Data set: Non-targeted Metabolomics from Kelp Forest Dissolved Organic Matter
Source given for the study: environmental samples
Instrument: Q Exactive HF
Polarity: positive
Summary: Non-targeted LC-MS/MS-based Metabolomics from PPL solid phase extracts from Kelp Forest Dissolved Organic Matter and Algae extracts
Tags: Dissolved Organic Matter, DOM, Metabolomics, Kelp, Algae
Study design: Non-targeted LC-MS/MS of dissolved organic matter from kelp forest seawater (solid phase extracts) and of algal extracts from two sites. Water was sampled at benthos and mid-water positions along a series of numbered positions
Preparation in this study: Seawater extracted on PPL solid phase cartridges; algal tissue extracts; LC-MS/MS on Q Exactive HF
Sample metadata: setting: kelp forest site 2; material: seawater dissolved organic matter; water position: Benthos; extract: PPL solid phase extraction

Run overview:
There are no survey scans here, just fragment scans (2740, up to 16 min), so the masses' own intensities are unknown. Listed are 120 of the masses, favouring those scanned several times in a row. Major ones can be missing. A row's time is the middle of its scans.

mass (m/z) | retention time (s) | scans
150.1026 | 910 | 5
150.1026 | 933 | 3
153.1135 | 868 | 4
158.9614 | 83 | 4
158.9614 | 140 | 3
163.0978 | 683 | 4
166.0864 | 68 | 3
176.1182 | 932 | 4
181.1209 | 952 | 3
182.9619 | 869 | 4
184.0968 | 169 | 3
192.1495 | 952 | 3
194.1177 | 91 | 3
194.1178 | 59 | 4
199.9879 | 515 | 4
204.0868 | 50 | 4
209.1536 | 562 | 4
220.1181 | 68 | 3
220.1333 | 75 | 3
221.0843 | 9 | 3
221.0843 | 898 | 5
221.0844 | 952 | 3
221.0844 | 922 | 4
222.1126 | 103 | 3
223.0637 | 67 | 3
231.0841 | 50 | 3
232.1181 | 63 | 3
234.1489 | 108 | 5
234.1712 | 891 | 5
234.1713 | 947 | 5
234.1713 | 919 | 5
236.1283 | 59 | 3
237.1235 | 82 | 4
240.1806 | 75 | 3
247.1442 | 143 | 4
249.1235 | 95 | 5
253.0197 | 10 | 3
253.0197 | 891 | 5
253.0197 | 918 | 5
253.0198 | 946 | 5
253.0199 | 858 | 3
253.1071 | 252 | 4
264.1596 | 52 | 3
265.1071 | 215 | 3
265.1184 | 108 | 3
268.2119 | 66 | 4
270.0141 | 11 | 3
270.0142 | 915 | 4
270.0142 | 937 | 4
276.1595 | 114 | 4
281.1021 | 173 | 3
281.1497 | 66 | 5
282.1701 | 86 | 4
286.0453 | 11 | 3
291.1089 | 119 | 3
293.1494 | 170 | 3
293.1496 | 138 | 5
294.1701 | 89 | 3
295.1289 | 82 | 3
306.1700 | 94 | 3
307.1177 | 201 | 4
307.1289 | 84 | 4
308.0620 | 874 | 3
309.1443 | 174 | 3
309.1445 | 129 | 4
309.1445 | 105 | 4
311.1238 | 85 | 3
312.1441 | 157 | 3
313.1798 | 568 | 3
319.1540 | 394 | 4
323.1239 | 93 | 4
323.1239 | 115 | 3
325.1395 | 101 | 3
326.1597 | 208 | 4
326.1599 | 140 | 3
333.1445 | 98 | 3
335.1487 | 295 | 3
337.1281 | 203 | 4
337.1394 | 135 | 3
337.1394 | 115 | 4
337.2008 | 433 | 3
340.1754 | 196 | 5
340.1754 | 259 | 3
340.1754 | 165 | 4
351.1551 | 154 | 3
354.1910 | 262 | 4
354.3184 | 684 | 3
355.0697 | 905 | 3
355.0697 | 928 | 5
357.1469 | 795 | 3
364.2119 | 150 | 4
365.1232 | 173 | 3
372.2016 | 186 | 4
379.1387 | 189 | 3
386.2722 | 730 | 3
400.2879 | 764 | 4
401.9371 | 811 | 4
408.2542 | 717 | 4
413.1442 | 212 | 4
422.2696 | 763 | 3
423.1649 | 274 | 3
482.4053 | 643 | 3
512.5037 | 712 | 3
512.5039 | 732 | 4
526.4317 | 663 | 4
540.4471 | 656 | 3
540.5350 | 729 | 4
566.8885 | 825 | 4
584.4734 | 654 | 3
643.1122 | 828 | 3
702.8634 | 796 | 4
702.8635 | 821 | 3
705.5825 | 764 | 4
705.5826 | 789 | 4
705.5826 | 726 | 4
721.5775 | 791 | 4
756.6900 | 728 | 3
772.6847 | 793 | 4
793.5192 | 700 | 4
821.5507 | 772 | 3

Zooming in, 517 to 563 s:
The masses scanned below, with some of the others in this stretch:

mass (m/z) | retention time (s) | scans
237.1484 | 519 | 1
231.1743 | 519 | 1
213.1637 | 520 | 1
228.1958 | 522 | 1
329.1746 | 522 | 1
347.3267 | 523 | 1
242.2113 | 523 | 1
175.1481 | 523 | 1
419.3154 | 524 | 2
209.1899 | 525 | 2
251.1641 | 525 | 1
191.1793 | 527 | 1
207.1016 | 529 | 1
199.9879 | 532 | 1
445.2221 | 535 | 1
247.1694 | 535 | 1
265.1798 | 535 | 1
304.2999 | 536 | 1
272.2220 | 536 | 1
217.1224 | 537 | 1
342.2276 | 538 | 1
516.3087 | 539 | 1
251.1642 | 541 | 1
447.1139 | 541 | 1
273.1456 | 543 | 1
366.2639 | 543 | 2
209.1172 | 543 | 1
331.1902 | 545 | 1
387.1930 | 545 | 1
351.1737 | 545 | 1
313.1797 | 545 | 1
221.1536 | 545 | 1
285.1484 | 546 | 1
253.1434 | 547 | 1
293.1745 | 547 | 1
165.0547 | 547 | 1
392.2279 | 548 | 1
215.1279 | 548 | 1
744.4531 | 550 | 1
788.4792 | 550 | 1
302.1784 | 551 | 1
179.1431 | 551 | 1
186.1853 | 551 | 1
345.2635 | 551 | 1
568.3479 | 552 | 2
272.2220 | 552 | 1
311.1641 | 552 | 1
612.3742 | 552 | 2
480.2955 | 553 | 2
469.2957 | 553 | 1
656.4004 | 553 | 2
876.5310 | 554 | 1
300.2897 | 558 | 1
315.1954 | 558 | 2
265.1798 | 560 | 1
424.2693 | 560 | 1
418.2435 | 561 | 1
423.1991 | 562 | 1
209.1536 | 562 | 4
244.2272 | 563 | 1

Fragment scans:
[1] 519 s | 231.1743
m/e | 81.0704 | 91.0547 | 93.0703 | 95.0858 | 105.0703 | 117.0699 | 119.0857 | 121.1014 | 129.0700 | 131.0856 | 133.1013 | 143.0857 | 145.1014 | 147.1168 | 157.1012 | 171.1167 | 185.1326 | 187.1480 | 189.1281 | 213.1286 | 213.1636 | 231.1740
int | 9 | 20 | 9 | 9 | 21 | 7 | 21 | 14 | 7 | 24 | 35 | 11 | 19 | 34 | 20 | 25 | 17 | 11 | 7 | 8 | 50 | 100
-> The ion is C16H23O+.
Assigned peaks:
81.0704 = C6H9+
91.0547 = C7H7+
93.0703 = C7H9+
95.0858 = C7H11+
105.0703 = C8H9+
117.0699 = C9H9+
119.0857 = C9H11+
121.1014 = C9H13+
129.0700 = C10H9+
131.0856 = C10H11+
133.1013 = C10H13+ (loss of C6H10O)
143.0857 = C11H11+ (loss of C5H12O)
145.1014 = C11H13+ (loss of C5H10O)
147.1168 = C11H15+ (loss of C5H8O)
157.1012 = C12H13+ (loss of C4H10O)
171.1167 = C13H15+ (loss of C3H8O)
185.1326 = C14H17+ (loss of C2H6O)
187.1480 = C14H19+ (loss of C2H4O)
189.1281 = C13H17O+ (loss of C3H6)
213.1636 = C16H21+ (loss of H2O)
231.1740 = C16H23O+ (precursor)

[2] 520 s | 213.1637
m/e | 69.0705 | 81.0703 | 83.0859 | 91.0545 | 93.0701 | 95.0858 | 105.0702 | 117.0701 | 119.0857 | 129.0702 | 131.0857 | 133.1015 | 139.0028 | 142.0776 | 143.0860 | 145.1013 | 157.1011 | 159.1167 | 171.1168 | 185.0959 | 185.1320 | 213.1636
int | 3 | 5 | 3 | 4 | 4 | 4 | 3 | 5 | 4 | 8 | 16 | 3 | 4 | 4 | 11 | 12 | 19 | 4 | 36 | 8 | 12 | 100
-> The ion is C16H21+.
Assigned peaks:
69.0705 = C5H9+
81.0703 = C6H9+
83.0859 = C6H11+
91.0545 = C7H7+
93.0701 = C7H9+
95.0858 = C7H11+
105.0702 = C8H9+
117.0701 = C9H9+ (loss of C7H12)
119.0857 = C9H11+ (loss of C7H10)
129.0702 = C10H9+ (loss of C6H12)
131.0857 = C10H11+ (loss of C6H10)
133.1015 = C10H13+ (loss of C6H8)
143.0860 = C11H11+ (loss of C5H10)
145.1013 = C11H13+ (loss of C5H8)
157.1011 = C12H13+ (loss of C4H8)
159.1167 = C12H15+ (loss of C4H6)
171.1168 = C13H15+ (loss of C3H6)
185.1320 = C14H17+ (loss of C2H4)
213.1636 = C16H21+ (precursor)

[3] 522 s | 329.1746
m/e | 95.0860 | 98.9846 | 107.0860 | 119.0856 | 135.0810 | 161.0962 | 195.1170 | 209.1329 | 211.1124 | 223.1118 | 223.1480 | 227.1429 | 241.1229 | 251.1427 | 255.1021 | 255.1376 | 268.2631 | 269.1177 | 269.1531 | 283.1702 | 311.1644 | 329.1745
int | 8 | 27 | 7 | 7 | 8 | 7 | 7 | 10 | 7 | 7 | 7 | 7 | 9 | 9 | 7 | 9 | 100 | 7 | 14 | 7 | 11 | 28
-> The ion is C20H25O4+. Much of the strong signal is not assigned to this ion.

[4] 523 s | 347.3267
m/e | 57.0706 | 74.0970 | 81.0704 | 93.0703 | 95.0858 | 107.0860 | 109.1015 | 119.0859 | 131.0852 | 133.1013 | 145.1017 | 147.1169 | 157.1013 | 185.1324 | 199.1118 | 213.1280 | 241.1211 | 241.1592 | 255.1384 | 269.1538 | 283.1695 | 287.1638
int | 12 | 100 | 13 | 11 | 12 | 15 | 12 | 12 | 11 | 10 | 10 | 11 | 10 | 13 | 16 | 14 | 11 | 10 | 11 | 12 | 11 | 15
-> By mass alone: 147.1169 C11H15+, 145.1017 C11H13+, 133.1013 C10H13+, 119.0859 C9H11+, 109.1015 C8H13+, 107.0860 C8H11+, 95.0858 C7H11+, 93.0703 C7H9+, 81.0704 C6H9+, 74.0970 C4H12N+. Ranked ion formulas (unconfirmed): C19H43N2O3+ 0.31. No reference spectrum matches.

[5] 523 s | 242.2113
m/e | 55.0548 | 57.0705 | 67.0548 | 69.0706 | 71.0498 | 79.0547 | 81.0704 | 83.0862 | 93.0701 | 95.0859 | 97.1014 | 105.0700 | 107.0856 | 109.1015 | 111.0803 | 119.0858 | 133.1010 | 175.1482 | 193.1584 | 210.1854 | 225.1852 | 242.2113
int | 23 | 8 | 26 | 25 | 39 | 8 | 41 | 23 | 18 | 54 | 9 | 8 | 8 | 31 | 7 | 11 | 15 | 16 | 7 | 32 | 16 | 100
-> The ion is C14H28NO2+.
Assigned peaks:
55.0548 = C4H7+
57.0705 = C4H9+
67.0548 = C5H7+
69.0706 = C5H9+
71.0498 = C4H7O+
79.0547 = C6H7+
81.0704 = C6H9+
83.0862 = C6H11+
93.0701 = C7H9+
95.0859 = C7H11+
97.1014 = C7H13+
105.0700 = C8H9+
107.0856 = C8H11+
109.1015 = C8H13+
111.0803 = C7H11O+
119.0858 = C9H11+
133.1010 = C10H13+
175.1482 = C13H19+
193.1584 = C13H21O+
210.1854 = C13H24NO+ (loss of CH4O)
225.1852 = C14H25O2+ (loss of NH3)
242.2113 = C14H28NO2+ (precursor)

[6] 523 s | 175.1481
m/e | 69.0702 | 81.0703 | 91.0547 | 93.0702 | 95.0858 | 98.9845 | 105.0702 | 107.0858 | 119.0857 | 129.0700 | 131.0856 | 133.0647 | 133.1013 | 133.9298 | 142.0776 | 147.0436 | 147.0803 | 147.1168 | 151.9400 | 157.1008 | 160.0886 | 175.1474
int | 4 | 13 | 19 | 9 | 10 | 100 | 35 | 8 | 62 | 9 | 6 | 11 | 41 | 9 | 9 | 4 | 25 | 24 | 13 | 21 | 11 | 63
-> The ion is C13H19+. Possibly formed in the source.
Assigned peaks:
69.0702 = C5H9+
81.0703 = C6H9+ (loss of C7H10)
91.0547 = C7H7+ (loss of C6H12)
93.0702 = C7H9+ (loss of C6H10)
95.0858 = C7H11+ (loss of C6H8)
105.0702 = C8H9+ (loss of C5H10)
107.0858 = C8H11+ (loss of C5H8)
119.0857 = C9H11+ (loss of C4H8)
131.0856 = C10H11+ (loss of C3H8)
133.1013 = C10H13+ (loss of C3H6)
147.1168 = C11H15+ (loss of C2H4)
175.1474 = C13H19+ (precursor)

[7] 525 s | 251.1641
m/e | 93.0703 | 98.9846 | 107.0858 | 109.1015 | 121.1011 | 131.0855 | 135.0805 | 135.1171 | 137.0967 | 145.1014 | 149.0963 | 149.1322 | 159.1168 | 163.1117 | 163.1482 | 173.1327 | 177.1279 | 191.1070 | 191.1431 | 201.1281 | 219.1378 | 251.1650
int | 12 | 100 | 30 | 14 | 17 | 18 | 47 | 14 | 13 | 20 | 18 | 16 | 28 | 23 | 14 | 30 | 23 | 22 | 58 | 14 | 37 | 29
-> C15H23O3+; most likely C15H22O3 as [M+H]+. No structure assigned.
Assigned peaks:
93.0703 = C7H9+
107.0858 = C8H11+
109.1015 = C8H13+
121.1011 = C9H13+
131.0855 = C10H11+
135.0805 = C9H11O+
135.1171 = C10H15+
137.0967 = C9H13O+
145.1014 = C11H13+
149.0963 = C10H13O+
149.1322 = C11H17+
159.1168 = C12H15+ (loss of C3H8O3)
163.1117 = C11H15O+ (loss of C4H8O2)
163.1482 = C12H19+ (loss of C3H4O3)
173.1327 = C13H17+ (loss of C2H6O3)
177.1279 = C12H17O+ (loss of C3H6O2)
191.1070 = C12H15O2+ (loss of C3H8O)
191.1431 = C13H19O+ (loss of C2H4O2)
201.1281 = C14H17O+
219.1378 = C14H19O2+ (loss of CH4O)
251.1650 = C15H23O3+ (precursor)

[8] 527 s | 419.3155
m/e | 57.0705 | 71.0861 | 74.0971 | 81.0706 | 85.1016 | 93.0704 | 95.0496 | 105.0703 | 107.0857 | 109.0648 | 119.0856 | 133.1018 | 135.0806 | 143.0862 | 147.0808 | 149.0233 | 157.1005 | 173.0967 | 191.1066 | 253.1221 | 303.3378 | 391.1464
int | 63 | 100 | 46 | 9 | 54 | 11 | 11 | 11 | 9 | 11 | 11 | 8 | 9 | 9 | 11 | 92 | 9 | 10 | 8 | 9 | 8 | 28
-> Tentatively Diisononyl phthalate, CC(C)CCCCCCOC(=O)c1ccccc1C(=O)OCCCCCCC(C)C or a related isomer (C26H42O4, [M+H]+).
Assigned peaks:
57.0705 = C4H9+
71.0861 = C5H11+
81.0706 = C6H9+
85.1016 = C6H13+
93.0704 = C7H9+
95.0496 = C6H7O+
105.0703 = C8H9+
107.0857 = C8H11+
109.0648 = C7H9O+
119.0856 = C9H11+
133.1018 = C10H13+
135.0806 = C9H11O+
143.0862 = C11H11+
147.0808 = C10H11O+
149.0233 = C8H5O3+
173.0967 = C12H13O+
191.1066 = C12H15O2+

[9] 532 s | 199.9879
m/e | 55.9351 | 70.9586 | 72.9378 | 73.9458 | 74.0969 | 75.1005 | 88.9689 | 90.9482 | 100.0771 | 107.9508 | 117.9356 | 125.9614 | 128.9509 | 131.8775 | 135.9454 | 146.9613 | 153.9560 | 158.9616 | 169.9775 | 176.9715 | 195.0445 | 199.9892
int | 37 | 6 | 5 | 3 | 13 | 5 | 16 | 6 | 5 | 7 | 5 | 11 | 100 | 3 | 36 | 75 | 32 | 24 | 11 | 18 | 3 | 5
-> Likely inorganic or metal-containing ion.

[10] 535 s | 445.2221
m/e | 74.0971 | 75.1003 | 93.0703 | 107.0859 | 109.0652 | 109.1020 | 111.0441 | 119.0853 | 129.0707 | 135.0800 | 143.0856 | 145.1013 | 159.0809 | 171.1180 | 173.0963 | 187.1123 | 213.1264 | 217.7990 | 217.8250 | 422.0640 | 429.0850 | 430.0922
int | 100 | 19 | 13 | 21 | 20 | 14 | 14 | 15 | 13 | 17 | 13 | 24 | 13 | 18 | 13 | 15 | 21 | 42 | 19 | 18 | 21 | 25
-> Ion formula probably C25H33O7+.

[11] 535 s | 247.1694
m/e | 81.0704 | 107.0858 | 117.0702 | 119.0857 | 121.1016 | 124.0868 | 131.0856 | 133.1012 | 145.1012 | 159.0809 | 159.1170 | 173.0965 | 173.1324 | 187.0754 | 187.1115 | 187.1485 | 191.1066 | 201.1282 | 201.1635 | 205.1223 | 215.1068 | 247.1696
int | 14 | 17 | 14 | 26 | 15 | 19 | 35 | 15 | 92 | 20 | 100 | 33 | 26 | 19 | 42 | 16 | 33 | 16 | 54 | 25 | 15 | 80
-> The ion is C16H23O2+.
Assigned peaks:
81.0704 = C6H9+
107.0858 = C8H11+
117.0702 = C9H9+
119.0857 = C9H11+
121.1016 = C9H13+
131.0856 = C10H11+
133.1012 = C10H13+
145.1012 = C11H13+
159.0809 = C11H11O+ (loss of C5H12O)
159.1170 = C12H15+ (loss of C4H8O2)
173.0965 = C12H13O+ (loss of C4H10O)
173.1324 = C13H17+ (loss of C3H6O2)
187.1115 = C13H15O+ (loss of C3H8O)
187.1485 = C14H19+ (loss of C2H4O2)
191.1066 = C12H15O2+ (loss of C4H8)
201.1282 = C14H17O+ (loss of C2H6O)
201.1635 = C15H21+ (loss of CH2O2)
205.1223 = C13H17O2+ (loss of C3H6)
247.1696 = C16H23O2+ (precursor)

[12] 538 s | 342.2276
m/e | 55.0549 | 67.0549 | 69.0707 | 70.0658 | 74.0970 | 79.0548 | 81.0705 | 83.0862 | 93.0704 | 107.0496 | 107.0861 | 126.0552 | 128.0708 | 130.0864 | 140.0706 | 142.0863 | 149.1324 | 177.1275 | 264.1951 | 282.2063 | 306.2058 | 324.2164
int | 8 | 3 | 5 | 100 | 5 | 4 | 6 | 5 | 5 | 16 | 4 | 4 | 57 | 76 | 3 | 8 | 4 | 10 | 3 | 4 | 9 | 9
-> C18H32NO5+; most likely C18H31NO5 as [M+H]+. No structure assigned.
Assigned peaks:
55.0549 = C4H7+
69.0707 = C5H9+
70.0658 = C4H8N+
74.0970 = C4H12N+
81.0705 = C6H9+
83.0862 = C6H11+
93.0704 = C7H9+
107.0496 = C7H7O+
128.0708 = C6H10NO2+
130.0864 = C6H12NO2+
142.0863 = C7H12NO2+
177.1275 = C12H17O+

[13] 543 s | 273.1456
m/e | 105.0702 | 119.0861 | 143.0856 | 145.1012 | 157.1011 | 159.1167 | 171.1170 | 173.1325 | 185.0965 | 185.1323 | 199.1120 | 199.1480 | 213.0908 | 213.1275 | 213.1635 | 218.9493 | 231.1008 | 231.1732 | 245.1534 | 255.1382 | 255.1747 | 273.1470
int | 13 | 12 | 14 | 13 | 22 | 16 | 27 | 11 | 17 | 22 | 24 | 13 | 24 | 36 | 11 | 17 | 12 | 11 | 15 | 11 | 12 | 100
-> C15H22NaO3+; most likely C15H22O3 as [M+Na]+. No structure assigned.
Assigned peaks:
105.0702 = C8H9+
119.0861 = C9H11+
143.0856 = C11H11+
145.1012 = C11H13+
157.1011 = C12H13+
159.1167 = C12H15+
171.1170 = C13H15+
173.1325 = C13H17+
185.0965 = C13H13O+
185.1323 = C14H17+
199.1120 = C14H15O+
199.1480 = C15H19+
213.1275 = C15H17O+
273.1470 = C15H22NaO3+ (precursor)

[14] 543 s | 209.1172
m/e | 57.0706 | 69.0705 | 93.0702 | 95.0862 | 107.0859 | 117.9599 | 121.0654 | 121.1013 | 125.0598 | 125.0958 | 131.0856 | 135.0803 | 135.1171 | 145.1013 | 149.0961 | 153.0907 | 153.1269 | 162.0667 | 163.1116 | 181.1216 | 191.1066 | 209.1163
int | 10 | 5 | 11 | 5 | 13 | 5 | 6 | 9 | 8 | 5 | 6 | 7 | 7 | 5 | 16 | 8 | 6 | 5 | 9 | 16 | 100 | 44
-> The ion is C12H17O3+.
Assigned peaks:
57.0706 = C4H9+
69.0705 = C5H9+
93.0702 = C7H9+
95.0862 = C7H11+
107.0859 = C8H11+
121.0654 = C8H9O+ (loss of C4H8O2)
121.1013 = C9H13+ (loss of C3H4O3)
125.0598 = C7H9O2+ (loss of C5H8O)
125.0958 = C8H13O+ (loss of C4H4O2)
131.0856 = C10H11+ (loss of C2H6O3)
135.0803 = C9H11O+ (loss of C3H6O2)
135.1171 = C10H15+ (loss of C2H2O3)
145.1013 = C11H13+ (loss of CH2O2 + H2O)
149.0961 = C10H13O+ (loss of C2H4O2)
153.0907 = C9H13O2+ (loss of C3H4O)
153.1269 = C10H17O+ (loss of C2O2)
163.1116 = C11H15O+ (loss of CH2O2)
191.1066 = C12H15O2+ (loss of H2O)
209.1163 = C12H17O3+ (precursor)

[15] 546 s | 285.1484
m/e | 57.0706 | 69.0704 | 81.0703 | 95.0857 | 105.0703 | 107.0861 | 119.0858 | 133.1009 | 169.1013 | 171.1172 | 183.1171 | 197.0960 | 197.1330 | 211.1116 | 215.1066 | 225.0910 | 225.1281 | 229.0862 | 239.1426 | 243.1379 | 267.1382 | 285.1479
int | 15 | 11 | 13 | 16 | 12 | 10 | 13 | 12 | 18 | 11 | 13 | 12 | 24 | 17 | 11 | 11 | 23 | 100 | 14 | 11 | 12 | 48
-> The ion is C18H21O3+.
Assigned peaks:
57.0706 = C4H9+
69.0704 = C5H9+
81.0703 = C6H9+
95.0857 = C7H11+
105.0703 = C8H9+
107.0861 = C8H11+
119.0858 = C9H11+
133.1009 = C10H13+
169.1013 = C13H13+
171.1172 = C13H15+
183.1171 = C14H15+
197.0960 = C14H13O+ (loss of C4H8O2)
197.1330 = C15H17+ (loss of C3H4O3)
211.1116 = C15H15O+ (loss of C3H6O2)
215.1066 = C14H15O2+ (loss of C4H6O)
225.0910 = C15H13O2+ (loss of C3H8O)
225.1281 = C16H17O+ (loss of C2H4O2)
229.0862 = C14H13O3+ (loss of C4H8)
243.1379 = C16H19O2+ (loss of C2H2O)
267.1382 = C18H19O2+ (loss of H2O)
285.1479 = C18H21O3+ (precursor)

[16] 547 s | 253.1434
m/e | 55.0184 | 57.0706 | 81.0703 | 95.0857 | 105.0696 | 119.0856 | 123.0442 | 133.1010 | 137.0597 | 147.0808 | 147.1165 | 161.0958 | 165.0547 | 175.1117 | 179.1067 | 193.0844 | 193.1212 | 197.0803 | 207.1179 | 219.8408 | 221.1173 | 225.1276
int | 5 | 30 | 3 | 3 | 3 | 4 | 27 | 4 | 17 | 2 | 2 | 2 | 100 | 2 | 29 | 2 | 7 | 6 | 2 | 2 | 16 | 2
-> C14H21O4+; most likely C14H20O4 as [M+H]+. No structure assigned.
Assigned peaks:
55.0184 = C3H3O+
57.0706 = C4H9+
123.0442 = C7H7O2+
137.0597 = C8H9O2+
165.0547 = C9H9O3+ (loss of C5H12O)
179.1067 = C11H15O2+ (loss of C3H6O2)
221.1173 = C13H17O3+ (loss of CH4O)

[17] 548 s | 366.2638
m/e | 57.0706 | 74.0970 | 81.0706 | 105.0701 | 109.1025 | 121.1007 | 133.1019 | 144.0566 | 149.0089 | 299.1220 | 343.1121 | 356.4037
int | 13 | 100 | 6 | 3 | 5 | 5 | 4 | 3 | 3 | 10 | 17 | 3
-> The ion is C21H36NO4+.
Assigned peaks:
57.0706 = C4H9+
74.0970 = C4H12N+
81.0706 = C6H9+
121.1007 = C9H13+

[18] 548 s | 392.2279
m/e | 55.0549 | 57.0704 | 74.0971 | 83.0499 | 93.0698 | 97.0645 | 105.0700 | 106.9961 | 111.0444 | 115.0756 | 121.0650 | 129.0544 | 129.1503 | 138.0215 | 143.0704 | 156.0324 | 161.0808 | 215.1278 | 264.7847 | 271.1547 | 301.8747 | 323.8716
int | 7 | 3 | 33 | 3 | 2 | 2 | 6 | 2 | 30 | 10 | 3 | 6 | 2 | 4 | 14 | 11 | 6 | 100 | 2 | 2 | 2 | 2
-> The ion is C18H34NO8+.
Assigned peaks:
55.0549 = C4H7+
105.0700 = C8H9+
111.0444 = C6H7O2+
115.0756 = C6H11O2+
129.0544 = C6H9O3+
143.0704 = C7H11O3+
161.0808 = C7H13O4+
215.1278 = C11H19O4+

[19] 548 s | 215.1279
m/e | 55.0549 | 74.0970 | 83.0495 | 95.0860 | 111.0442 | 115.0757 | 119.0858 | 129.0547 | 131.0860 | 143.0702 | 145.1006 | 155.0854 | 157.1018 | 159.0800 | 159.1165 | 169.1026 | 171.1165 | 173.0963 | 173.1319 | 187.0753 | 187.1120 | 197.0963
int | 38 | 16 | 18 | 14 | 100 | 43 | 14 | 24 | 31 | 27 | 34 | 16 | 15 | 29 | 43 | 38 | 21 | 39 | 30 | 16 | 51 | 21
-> Ion formula probably C11H19O4+. This spectrum alone may not be enough to confirm it.

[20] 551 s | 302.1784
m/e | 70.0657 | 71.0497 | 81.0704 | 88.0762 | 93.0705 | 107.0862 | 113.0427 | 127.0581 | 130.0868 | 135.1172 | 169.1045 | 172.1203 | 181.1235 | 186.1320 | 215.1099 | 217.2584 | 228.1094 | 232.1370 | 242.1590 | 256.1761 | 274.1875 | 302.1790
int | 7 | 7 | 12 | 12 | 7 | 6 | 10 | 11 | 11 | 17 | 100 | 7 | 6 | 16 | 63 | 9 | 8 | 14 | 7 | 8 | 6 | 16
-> C15H28NO3S+; most likely C15H27NO3S as [M+H]+. No structure assigned.
Assigned peaks:
70.0657 = C4H8N+
71.0497 = C4H7O+
81.0704 = C6H9+
88.0762 = C4H10NO+
93.0705 = C7H9+
107.0862 = C8H11+
113.0427 = C6H9S+
127.0581 = C7H11S+
130.0868 = C6H12NO2+
135.1172 = C10H15+
169.1045 = C10H17S+
181.1235 = C11H17O2+
186.1320 = C10H20NS+
215.1099 = C11H19O2S+ (loss of C4H9NO)
232.1370 = C11H22NO2S+ (loss of C4H6O)
302.1790 = C15H28NO3S+ (precursor)

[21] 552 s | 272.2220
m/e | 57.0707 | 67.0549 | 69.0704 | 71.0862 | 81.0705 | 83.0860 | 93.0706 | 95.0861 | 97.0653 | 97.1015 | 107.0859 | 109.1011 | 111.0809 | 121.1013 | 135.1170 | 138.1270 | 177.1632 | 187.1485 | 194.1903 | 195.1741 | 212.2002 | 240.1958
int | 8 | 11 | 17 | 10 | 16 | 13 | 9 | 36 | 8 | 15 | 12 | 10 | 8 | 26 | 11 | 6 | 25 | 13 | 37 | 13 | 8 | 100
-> C15H30NO3+; most likely C15H29NO3 as [M+H]+. No structure assigned.
Assigned peaks:
57.0707 = C4H9+
67.0549 = C5H7+
69.0704 = C5H9+
71.0862 = C5H11+
81.0705 = C6H9+
83.0860 = C6H11+
93.0706 = C7H9+
95.0861 = C7H11+
97.0653 = C6H9O+
97.1015 = C7H13+
107.0859 = C8H11+
109.1011 = C8H13+
111.0809 = C7H11O+
121.1013 = C9H13+
135.1170 = C10H15+
187.1485 = C14H19+
194.1903 = C13H24N+ (loss of C2H6O3)
195.1741 = C13H23O+ (loss of C2H7NO2)
240.1958 = C14H26NO2+ (loss of CH4O)

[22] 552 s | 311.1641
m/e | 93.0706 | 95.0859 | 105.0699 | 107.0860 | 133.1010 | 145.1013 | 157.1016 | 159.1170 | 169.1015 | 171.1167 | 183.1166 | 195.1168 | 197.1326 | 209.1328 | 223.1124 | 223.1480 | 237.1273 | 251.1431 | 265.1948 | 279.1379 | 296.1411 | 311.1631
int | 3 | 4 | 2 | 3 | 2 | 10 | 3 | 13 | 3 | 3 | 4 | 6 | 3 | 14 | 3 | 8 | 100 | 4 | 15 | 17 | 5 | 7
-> The ion is C20H23O3+.
Assigned peaks:
145.1013 = C11H13+
159.1170 = C12H15+
195.1168 = C15H15+
209.1328 = C16H17+
223.1480 = C17H19+ (loss of C3H4O3)
237.1273 = C17H17O+ (loss of C3H6O2)
251.1431 = C18H19O+ (loss of C2H4O2)
279.1379 = C19H19O2+ (loss of CH4O)
311.1631 = C20H23O3+ (precursor)

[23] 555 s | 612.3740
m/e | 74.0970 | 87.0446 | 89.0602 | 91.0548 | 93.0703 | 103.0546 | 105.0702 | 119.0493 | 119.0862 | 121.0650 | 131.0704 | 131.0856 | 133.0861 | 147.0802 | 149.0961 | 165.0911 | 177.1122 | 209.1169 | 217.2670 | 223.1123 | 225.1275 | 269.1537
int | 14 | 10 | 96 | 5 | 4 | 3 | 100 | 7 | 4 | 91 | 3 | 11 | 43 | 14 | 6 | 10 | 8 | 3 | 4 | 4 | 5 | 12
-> C32H54NO10+; most likely C32H50O10 as [M+NH4]+. No structure assigned.
Assigned peaks:
87.0446 = C4H7O2+
89.0602 = C4H9O2+
91.0548 = C7H7+
93.0703 = C7H9+
105.0702 = C8H9+
119.0493 = C8H7O+
121.0650 = C8H9O+
131.0856 = C10H11+
133.0861 = C6H13O3+
147.0802 = C10H11O+
149.0961 = C10H13O+
165.0911 = C10H13O2+
177.1122 = C8H17O4+
223.1123 = C16H15O+
225.1275 = C16H17O+
269.1537 = C18H21O2+
Structure candidates for C32H50O10 [M+NH4]+, most likely first:
CC(c1ccccc1)c1ccc(OCCOCCOCCOCCOCCOCCOCCOCCOCCO)cc1 (in silico): 9%
OCCOCCOCCOCCOCCOCCOCCOCCOCCOc1ccccc1CCc1ccccc1 (in silico): 3%
none of these: 88%

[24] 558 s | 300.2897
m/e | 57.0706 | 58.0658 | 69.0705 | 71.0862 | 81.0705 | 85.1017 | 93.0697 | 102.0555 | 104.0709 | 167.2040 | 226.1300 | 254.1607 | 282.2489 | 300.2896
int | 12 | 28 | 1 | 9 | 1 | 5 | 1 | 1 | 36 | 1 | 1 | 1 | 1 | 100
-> The ion is C18H38NO2+.
Assigned peaks:
57.0706 = C4H9+
58.0658 = C3H8N+
71.0862 = C5H11+
85.1017 = C6H13+
104.0709 = C4H10NO2+
300.2896 = C18H38NO2+ (precursor)
Structure candidates, most likely first:
laurcetium, CCCCCCCCCCCC[N+](C)(C)CC(=O)OCC as [M]+: 6%
carboxymethyl-dimethyl-tetradecylazanium, CCCCCCCCCCCCCC[N+](C)(C)CC(=O)O as [M+H]+: 4%
none of these: 90%

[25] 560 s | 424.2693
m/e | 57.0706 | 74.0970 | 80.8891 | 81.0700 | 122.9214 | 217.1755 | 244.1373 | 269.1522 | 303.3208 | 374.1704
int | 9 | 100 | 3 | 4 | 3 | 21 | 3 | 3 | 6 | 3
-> By mass alone: 74.0970 C4H12N+. Ranked ion formulas (unconfirmed): C23H38NO6+ 0.39. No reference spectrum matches.

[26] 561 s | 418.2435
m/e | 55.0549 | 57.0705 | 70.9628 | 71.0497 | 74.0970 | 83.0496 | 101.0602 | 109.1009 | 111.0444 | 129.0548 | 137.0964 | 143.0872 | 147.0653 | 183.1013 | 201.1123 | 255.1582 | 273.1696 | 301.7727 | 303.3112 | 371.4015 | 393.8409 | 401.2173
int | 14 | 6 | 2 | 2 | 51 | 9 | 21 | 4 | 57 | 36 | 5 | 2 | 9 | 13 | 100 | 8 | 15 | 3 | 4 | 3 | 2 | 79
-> The ion is C20H36NO8+.
Assigned peaks:
55.0549 = C4H7+
57.0705 = C4H9+
83.0496 = C5H7O+
101.0602 = C5H9O2+
111.0444 = C6H7O2+
129.0548 = C6H9O3+
137.0964 = C9H13O+
147.0653 = C6H11O4+
183.1013 = C10H15O3+
201.1123 = C10H17O4+
273.1696 = C14H25O5+
401.2173 = C20H33O8+ (loss of NH3)

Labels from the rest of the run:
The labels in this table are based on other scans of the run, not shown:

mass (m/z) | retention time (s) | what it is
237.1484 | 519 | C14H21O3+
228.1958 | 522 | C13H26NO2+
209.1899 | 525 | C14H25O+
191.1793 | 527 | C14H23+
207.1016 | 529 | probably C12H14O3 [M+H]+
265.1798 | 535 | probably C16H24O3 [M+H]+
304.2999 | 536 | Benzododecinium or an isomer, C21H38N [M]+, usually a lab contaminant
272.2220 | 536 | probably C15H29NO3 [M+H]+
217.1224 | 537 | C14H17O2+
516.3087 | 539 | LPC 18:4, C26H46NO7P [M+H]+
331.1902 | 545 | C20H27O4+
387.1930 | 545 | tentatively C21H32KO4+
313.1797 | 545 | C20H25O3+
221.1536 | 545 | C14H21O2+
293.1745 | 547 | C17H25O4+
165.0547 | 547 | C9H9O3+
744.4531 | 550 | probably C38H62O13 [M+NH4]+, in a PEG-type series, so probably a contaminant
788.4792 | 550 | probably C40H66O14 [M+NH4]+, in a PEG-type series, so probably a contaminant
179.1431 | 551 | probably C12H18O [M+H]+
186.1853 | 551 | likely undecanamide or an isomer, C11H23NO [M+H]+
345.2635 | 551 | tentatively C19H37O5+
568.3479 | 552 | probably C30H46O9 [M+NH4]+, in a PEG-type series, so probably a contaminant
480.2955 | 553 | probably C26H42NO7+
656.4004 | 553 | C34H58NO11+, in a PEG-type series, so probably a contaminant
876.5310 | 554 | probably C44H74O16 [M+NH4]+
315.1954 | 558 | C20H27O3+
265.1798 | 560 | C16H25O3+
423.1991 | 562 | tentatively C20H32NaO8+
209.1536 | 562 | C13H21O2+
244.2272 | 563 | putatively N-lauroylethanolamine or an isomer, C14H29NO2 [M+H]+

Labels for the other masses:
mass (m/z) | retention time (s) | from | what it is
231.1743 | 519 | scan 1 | C16H23O+
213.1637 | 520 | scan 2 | C16H21+
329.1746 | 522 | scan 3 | probably C20H25O4+ (the spectrum may be mixed)
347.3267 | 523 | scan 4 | no label
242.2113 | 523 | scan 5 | C14H28NO2+
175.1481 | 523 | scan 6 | C13H19+
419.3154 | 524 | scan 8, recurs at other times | tentatively Diisononyl phthalate or an isomer, C26H42O4 [M+H]+, usually a lab contaminant (perhaps background, or a peak's tail)
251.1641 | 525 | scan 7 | probably C15H22O3 [M+H]+
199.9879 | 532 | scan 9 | probably an inorganic or metal-containing ion
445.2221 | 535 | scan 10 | tentatively C25H33O7+
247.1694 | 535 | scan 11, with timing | probably [M+H-H2O]+ of the molecule that gives 265.1798 (C16H24O3)
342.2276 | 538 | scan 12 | probably C18H31NO5 [M+H]+
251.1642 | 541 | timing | probably [M+H]+ of the molecule that gives 273.1456 (C15H22O3)
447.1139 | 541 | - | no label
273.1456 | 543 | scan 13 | probably C15H22O3 [M+Na]+
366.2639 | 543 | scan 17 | C21H36NO4+
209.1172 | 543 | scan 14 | C12H17O3+
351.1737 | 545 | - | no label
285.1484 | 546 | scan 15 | C18H21O3+
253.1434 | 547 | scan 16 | probably C14H20O4 [M+H]+
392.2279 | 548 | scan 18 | C18H34NO8+
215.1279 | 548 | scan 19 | tentatively C11H19O4+
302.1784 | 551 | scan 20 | probably C15H27NO3S [M+H]+
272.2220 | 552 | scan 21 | probably C15H29NO3 [M+H]+
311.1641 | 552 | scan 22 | C20H23O3+
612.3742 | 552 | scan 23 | probably C32H50O10 [M+NH4]+, in a PEG-type series, so probably a contaminant
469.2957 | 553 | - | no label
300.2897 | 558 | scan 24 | C18H38NO2+
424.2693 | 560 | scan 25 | no label
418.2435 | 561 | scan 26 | C20H36NO8+

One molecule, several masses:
- At 535 s, 2 masses probably come from one molecule, C16H24O3: 265.1798 [M+H]+ and 247.1694 [M+H-H2O]+.
- At 543 s, 2 masses probably come from one molecule, C15H22O3: 273.1456 [M+Na]+ and 251.1642 [M+H]+.